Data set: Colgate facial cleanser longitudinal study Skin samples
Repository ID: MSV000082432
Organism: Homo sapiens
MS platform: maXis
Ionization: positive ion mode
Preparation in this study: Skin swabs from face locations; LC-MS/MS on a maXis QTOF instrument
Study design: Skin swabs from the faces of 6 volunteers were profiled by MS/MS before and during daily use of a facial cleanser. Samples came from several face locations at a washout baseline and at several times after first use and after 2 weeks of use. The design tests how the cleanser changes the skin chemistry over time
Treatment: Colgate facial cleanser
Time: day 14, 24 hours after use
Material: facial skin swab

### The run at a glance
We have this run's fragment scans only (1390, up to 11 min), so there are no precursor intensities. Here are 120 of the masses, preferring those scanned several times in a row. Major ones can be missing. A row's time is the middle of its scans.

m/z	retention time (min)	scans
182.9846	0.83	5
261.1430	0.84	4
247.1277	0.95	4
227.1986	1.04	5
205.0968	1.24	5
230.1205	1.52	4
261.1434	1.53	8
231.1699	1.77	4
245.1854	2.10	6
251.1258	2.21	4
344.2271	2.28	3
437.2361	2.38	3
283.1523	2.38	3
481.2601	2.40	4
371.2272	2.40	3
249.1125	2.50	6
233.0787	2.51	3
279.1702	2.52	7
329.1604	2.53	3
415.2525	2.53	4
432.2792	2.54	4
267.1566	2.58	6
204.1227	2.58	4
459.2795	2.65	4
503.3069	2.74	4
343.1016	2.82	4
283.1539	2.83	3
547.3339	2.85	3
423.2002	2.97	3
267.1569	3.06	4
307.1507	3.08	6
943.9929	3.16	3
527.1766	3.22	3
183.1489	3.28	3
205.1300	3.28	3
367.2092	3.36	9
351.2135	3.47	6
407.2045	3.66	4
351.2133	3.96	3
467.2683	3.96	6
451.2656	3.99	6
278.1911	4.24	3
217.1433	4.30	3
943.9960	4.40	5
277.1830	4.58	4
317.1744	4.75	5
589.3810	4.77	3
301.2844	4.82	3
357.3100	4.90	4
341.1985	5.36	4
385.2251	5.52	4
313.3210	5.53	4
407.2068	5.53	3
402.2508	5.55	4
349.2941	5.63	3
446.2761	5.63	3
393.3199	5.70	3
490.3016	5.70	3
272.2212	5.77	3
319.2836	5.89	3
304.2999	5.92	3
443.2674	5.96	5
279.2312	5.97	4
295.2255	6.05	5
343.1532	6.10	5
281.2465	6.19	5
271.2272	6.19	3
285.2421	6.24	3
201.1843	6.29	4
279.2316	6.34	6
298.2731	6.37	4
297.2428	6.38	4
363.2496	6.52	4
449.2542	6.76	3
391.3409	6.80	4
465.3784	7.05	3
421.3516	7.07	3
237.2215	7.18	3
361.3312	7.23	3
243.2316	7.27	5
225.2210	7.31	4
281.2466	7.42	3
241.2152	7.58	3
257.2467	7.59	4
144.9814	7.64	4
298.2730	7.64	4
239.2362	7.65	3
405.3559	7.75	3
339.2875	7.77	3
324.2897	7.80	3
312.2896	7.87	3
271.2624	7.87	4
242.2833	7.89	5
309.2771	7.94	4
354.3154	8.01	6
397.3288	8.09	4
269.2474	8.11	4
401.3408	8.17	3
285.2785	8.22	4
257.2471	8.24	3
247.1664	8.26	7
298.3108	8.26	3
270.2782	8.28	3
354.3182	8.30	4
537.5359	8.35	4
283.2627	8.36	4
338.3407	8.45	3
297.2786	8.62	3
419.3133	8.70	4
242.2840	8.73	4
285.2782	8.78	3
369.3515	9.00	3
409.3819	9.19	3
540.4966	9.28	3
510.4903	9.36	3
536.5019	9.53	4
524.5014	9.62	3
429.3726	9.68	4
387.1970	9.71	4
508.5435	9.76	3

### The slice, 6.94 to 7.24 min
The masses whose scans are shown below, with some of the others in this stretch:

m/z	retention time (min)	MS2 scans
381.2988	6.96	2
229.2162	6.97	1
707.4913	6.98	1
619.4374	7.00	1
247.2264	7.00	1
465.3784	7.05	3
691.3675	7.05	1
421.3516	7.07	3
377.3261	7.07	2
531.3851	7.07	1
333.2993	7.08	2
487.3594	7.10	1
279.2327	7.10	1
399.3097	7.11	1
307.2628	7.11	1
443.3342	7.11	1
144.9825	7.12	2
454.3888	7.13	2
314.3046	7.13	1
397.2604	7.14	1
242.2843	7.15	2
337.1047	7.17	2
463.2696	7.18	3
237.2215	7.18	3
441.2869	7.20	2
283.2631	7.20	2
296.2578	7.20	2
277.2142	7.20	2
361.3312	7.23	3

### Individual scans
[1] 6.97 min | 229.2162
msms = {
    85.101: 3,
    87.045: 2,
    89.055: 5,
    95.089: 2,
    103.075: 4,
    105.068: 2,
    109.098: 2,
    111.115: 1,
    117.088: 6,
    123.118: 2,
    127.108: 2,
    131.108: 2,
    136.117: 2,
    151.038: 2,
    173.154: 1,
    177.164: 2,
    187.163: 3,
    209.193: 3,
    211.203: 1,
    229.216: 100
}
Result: Ion C14H29O2+, likely [M+H]+ of C14H28O2; structure open.

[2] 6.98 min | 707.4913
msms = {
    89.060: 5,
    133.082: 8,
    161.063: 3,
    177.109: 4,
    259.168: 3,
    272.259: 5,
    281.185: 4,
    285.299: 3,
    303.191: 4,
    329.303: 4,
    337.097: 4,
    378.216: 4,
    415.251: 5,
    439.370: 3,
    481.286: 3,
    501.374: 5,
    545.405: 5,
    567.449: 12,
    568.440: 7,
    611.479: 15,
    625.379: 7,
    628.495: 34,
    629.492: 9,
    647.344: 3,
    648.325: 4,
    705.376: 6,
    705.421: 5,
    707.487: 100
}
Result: Tentative composition C35H72NaO12+. Another ion of the same compound would help confirm this.

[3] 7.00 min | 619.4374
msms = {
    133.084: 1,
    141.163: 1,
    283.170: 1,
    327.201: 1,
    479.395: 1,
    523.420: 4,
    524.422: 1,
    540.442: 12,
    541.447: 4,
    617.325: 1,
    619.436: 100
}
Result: Tentative composition C31H64NaO10+. Another ion of the same compound would help confirm this.

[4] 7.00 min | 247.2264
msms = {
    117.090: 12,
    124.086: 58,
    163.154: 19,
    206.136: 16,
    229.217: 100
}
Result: Tentative composition C14H31O3+. (p = 0.83).
Annotated peaks:
117.090 = C6H13O2+ (loss of C8H18O)
229.217 = C14H29O2+ (loss of H2O)

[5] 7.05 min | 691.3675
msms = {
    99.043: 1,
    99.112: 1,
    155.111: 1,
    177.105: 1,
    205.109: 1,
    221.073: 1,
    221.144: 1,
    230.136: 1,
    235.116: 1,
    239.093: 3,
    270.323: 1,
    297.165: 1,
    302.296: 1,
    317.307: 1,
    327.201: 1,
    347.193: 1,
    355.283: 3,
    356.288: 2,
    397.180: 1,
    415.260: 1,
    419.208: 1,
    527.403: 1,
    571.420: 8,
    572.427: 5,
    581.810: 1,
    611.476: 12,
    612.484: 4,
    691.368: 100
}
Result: Tentative composition C35H56NaO12+. A better scan would help confirm this.

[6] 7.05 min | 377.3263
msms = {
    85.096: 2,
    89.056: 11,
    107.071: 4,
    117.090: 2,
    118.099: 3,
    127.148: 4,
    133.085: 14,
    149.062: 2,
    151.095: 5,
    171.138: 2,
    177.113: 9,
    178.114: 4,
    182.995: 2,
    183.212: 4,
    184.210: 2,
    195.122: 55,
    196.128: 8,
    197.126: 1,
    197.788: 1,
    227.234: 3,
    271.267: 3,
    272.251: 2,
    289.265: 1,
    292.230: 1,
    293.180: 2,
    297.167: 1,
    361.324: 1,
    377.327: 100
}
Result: Ion C21H45O5+, likely [M+H]+ of C21H44O5; structure open. A better scan would help confirm this. (p = 0.90).
Possible structures for C21H44O5 [M+H]+ (probability):
2-[2-[2-(2-tridecoxyethoxy)ethoxy]ethoxy]ethanol, CCCCCCCCCCCCCOCCOCCOCCOCCO, p=0.30
1-[2-[2-[2-(2-pentoxyethoxy)ethoxy]ethoxy]ethoxy]octane, CCCCCCCCOCCOCCOCCOCCOCCCCC, p=0.04
1-[2-[2-[2-(2-hexoxyethoxy)ethoxy]ethoxy]ethoxy]heptane, CCCCCCCOCCOCCOCCOCCOCCCCCC, p=0.04
2-[2-[2-(2-tridecan-6-yloxyethoxy)ethoxy]ethoxy]ethanol, CCCCCCCC(CCCCC)OCCOCCOCCOCCO, p=0.03
other, p=0.59
Annotated peaks:
107.071 = C4H11O3+
117.090 = C6H13O2+
127.148 = C9H19+
183.212 = C13H27+ (loss of C8H18O5)
195.122 = C8H19O5+ (loss of C13H26)
377.327 = C21H45O5+ (precursor)

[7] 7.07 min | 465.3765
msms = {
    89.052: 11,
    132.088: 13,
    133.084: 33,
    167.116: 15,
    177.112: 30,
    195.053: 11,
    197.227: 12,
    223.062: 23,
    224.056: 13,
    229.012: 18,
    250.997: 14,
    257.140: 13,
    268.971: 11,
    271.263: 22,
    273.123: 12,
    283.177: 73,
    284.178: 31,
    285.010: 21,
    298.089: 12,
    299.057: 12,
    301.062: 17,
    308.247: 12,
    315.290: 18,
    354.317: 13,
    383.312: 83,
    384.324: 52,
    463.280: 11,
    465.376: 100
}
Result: Tentative composition C25H53O7+. A better scan would help confirm this. Much of the strong signal is not assigned to this ion.

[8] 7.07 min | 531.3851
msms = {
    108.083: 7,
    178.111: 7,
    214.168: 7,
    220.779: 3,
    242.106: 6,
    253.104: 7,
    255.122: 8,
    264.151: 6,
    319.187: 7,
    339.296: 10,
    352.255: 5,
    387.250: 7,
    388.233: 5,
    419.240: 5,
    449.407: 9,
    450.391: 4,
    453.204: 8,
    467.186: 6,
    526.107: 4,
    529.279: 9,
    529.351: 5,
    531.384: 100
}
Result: Tentative composition C27H56NaO8+. Another ion of the same compound would help confirm this.

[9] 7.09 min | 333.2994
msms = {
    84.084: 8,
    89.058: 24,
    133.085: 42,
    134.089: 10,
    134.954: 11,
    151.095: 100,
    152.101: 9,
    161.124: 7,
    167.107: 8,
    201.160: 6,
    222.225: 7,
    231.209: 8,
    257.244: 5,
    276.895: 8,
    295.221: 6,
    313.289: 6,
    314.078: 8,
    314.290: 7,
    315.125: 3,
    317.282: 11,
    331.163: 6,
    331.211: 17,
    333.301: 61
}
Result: Tentative composition C19H41O4+. (p = 0.64).
Annotated peaks:
151.095 = C6H15O4+ (loss of C13H26)
231.209 = C17H27+
333.301 = C19H41O4+ (precursor)

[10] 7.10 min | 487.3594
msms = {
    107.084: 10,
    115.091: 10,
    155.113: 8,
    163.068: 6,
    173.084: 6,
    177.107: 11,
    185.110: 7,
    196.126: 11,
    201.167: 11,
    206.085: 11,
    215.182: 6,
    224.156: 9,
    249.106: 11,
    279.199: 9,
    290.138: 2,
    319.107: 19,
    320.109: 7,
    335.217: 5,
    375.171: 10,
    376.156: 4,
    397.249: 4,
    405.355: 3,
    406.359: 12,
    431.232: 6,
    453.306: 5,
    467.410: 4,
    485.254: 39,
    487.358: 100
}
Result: Tentative composition C25H52NaO7+. Another ion of the same compound would help confirm this. Much of the strong signal is not assigned to this ion.

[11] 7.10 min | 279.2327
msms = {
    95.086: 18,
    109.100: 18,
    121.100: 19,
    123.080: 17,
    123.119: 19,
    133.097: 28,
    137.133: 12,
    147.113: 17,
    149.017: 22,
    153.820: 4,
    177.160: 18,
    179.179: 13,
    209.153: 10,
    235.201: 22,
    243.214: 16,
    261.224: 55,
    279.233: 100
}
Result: Ion C18H31O2+, likely [M+H]+ of C18H30O2; structure open.

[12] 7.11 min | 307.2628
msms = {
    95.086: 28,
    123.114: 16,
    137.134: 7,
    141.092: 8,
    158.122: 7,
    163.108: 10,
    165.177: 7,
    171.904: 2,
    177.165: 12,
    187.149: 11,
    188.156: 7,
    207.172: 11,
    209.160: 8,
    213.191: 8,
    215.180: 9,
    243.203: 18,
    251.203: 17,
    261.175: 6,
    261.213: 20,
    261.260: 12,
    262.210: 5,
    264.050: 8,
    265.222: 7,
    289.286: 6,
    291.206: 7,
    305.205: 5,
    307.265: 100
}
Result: Ion C20H35O2+, likely [M+H]+ of C20H34O2; structure open.

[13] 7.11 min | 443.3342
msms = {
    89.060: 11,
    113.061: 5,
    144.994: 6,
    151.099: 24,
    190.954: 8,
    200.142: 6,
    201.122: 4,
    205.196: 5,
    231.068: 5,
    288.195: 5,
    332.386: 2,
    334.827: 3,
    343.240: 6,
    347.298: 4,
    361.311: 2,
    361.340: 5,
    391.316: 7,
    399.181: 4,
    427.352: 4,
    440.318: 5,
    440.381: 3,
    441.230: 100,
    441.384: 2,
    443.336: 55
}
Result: Tentative composition C23H48NaO6+. Another ion of the same compound would help confirm this. Much of the strong signal is not assigned to this ion.

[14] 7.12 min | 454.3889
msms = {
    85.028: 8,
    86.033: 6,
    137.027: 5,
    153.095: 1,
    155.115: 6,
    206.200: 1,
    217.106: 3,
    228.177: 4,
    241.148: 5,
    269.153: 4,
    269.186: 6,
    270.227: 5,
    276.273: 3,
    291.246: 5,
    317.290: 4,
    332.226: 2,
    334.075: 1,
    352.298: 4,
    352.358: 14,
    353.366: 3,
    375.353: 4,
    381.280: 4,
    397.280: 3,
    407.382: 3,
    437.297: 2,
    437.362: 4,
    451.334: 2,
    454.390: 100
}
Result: Tentative composition C27H52NO4+. A better scan would help confirm this.

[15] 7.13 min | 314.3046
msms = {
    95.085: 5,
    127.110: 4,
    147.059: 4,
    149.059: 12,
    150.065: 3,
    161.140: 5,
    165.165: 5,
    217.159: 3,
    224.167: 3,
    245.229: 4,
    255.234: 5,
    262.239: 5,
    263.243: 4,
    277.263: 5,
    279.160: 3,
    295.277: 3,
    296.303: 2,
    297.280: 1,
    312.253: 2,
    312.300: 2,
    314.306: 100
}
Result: Tentative composition C19H40NO2+.

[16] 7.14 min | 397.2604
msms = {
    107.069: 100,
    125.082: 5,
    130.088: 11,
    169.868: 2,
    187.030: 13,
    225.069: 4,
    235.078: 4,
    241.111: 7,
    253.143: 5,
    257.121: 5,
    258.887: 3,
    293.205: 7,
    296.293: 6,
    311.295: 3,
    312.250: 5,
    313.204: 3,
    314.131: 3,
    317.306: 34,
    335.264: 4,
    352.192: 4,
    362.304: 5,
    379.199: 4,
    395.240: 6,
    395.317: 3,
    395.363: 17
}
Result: Tentative composition C19H41O6S+. A better scan would help confirm this. (p = 0.80).
Possible structures for C19H40O6S [M+H]+ (probability):
CCCCCCCCCCCC(CCS(=O)(=O)O)COCCOCCO, p=0.11
other, p=0.89
Annotated peaks:
107.069 = C4H11O3+
241.111 = C9H21O5S+ (loss of C10H20O)
317.306 = C19H41O3+ (loss of SO3)

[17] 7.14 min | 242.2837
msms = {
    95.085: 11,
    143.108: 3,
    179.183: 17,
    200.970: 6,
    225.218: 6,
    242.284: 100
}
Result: The ion is C16H36N+.

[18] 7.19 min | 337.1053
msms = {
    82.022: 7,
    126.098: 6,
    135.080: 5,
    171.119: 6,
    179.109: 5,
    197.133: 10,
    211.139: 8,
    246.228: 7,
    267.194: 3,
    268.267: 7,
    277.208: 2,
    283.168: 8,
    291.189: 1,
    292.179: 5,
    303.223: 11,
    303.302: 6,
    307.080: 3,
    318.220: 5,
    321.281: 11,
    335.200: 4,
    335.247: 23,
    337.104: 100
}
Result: Tentative composition C18H18NaO5+. Another ion of the same compound would help confirm this.

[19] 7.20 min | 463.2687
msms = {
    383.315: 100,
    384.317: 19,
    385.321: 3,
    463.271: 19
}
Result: [M+Na]+ of C21H44O7S; probably 2-[2-(2-pentadecoxyethoxy)ethoxy]ethyl hydrogen sulfate, CCCCCCCCCCCCCCCOCCOCCOCCOS(=O)(=O)O or a near isomer. (p = 0.71). Likely class: Organic sulfuric acids and derivatives.
Annotated peaks:
383.315 = C21H44NaO4+ (loss of SO3)
463.271 = C21H44NaO7S+ (precursor)

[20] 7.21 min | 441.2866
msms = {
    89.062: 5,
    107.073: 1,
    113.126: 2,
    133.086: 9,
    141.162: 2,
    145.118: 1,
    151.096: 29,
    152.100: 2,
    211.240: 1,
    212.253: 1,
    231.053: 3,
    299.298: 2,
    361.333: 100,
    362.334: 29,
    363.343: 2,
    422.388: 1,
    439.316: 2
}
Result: Elutes with scan 19, and the two masses fit one molecule, C21H44O7S, as [M+Na]+ there and [M+H]+ here. Tentatively 2-[2-(2-pentadecoxyethoxy)ethoxy]ethyl hydrogen sulfate, CCCCCCCCCCCCCCCOCCOCCOCCOS(=O)(=O)O or a related isomer (C21H44O7S, [M+H]+). A better scan would help confirm this. (p = 0.65).
Annotated peaks:
133.086 = C6H13O3+
151.096 = C6H15O4+
361.333 = C21H45O4+ (loss of SO3)

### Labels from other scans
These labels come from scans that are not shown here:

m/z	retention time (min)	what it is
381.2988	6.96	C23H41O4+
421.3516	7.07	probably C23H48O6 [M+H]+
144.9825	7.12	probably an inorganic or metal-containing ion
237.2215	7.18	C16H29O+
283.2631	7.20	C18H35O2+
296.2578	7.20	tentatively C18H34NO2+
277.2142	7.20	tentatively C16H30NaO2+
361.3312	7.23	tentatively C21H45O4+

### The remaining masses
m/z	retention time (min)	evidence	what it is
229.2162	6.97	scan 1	probably C14H28O2 [M+H]+
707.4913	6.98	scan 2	tentatively C35H72NaO12+
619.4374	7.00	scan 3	tentatively C31H64NaO10+
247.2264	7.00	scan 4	tentatively C14H31O3+
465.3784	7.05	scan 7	tentatively C25H53O7+ (the spectrum may be mixed)
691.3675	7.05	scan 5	tentatively C35H56NaO12+
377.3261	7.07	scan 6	probably C21H44O5 [M+H]+
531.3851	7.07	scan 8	tentatively C27H56NaO8+
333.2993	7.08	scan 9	tentatively C19H41O4+
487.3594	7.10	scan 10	tentatively C25H52NaO7+ (the spectrum may be mixed)
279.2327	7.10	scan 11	probably C18H30O2 [M+H]+
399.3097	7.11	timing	probably [M+Na]+ of the molecule that gives 377.3261 (C21H44O5)
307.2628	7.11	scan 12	probably C20H34O2 [M+H]+
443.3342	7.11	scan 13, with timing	probably [M+Na]+ of the molecule that gives 421.3516 (C23H48O6)
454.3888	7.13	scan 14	tentatively C27H52NO4+
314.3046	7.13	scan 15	tentatively C19H40NO2+
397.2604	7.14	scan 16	tentatively C19H41O6S+
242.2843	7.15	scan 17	probably C16H36N+
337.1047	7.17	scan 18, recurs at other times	tentatively C18H18NaO5+ (perhaps background, or a peak's tail)
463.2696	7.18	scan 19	likely 2-[2-(2-pentadecoxyethoxy)ethoxy]ethyl hydrogen sulfate or an isomer, C21H44O7S [M+Na]+, usually a lab contaminant
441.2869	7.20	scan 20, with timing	probably [M+H]+ of the molecule that gives 463.2696 (C21H44O7S), usually a lab contaminant

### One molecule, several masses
- At 7.07 min, 2 masses probably come from one molecule, C23H48O6: 421.3516 [M+H]+ and 443.3342 [M+Na]+.
- At 7.07 min, 2 masses probably come from one molecule, C21H44O5: 377.3261 [M+H]+ and 399.3097 [M+Na]+.
- At 7.18 min, 2 masses probably come from one molecule, likely 2-[2-(2-pentadecoxyethoxy)ethoxy]ethyl hydrogen sulfate or an isomer (C21H44O7S), usually a lab contaminant: 463.2696 [M+Na]+ and 441.2869 [M+H]+.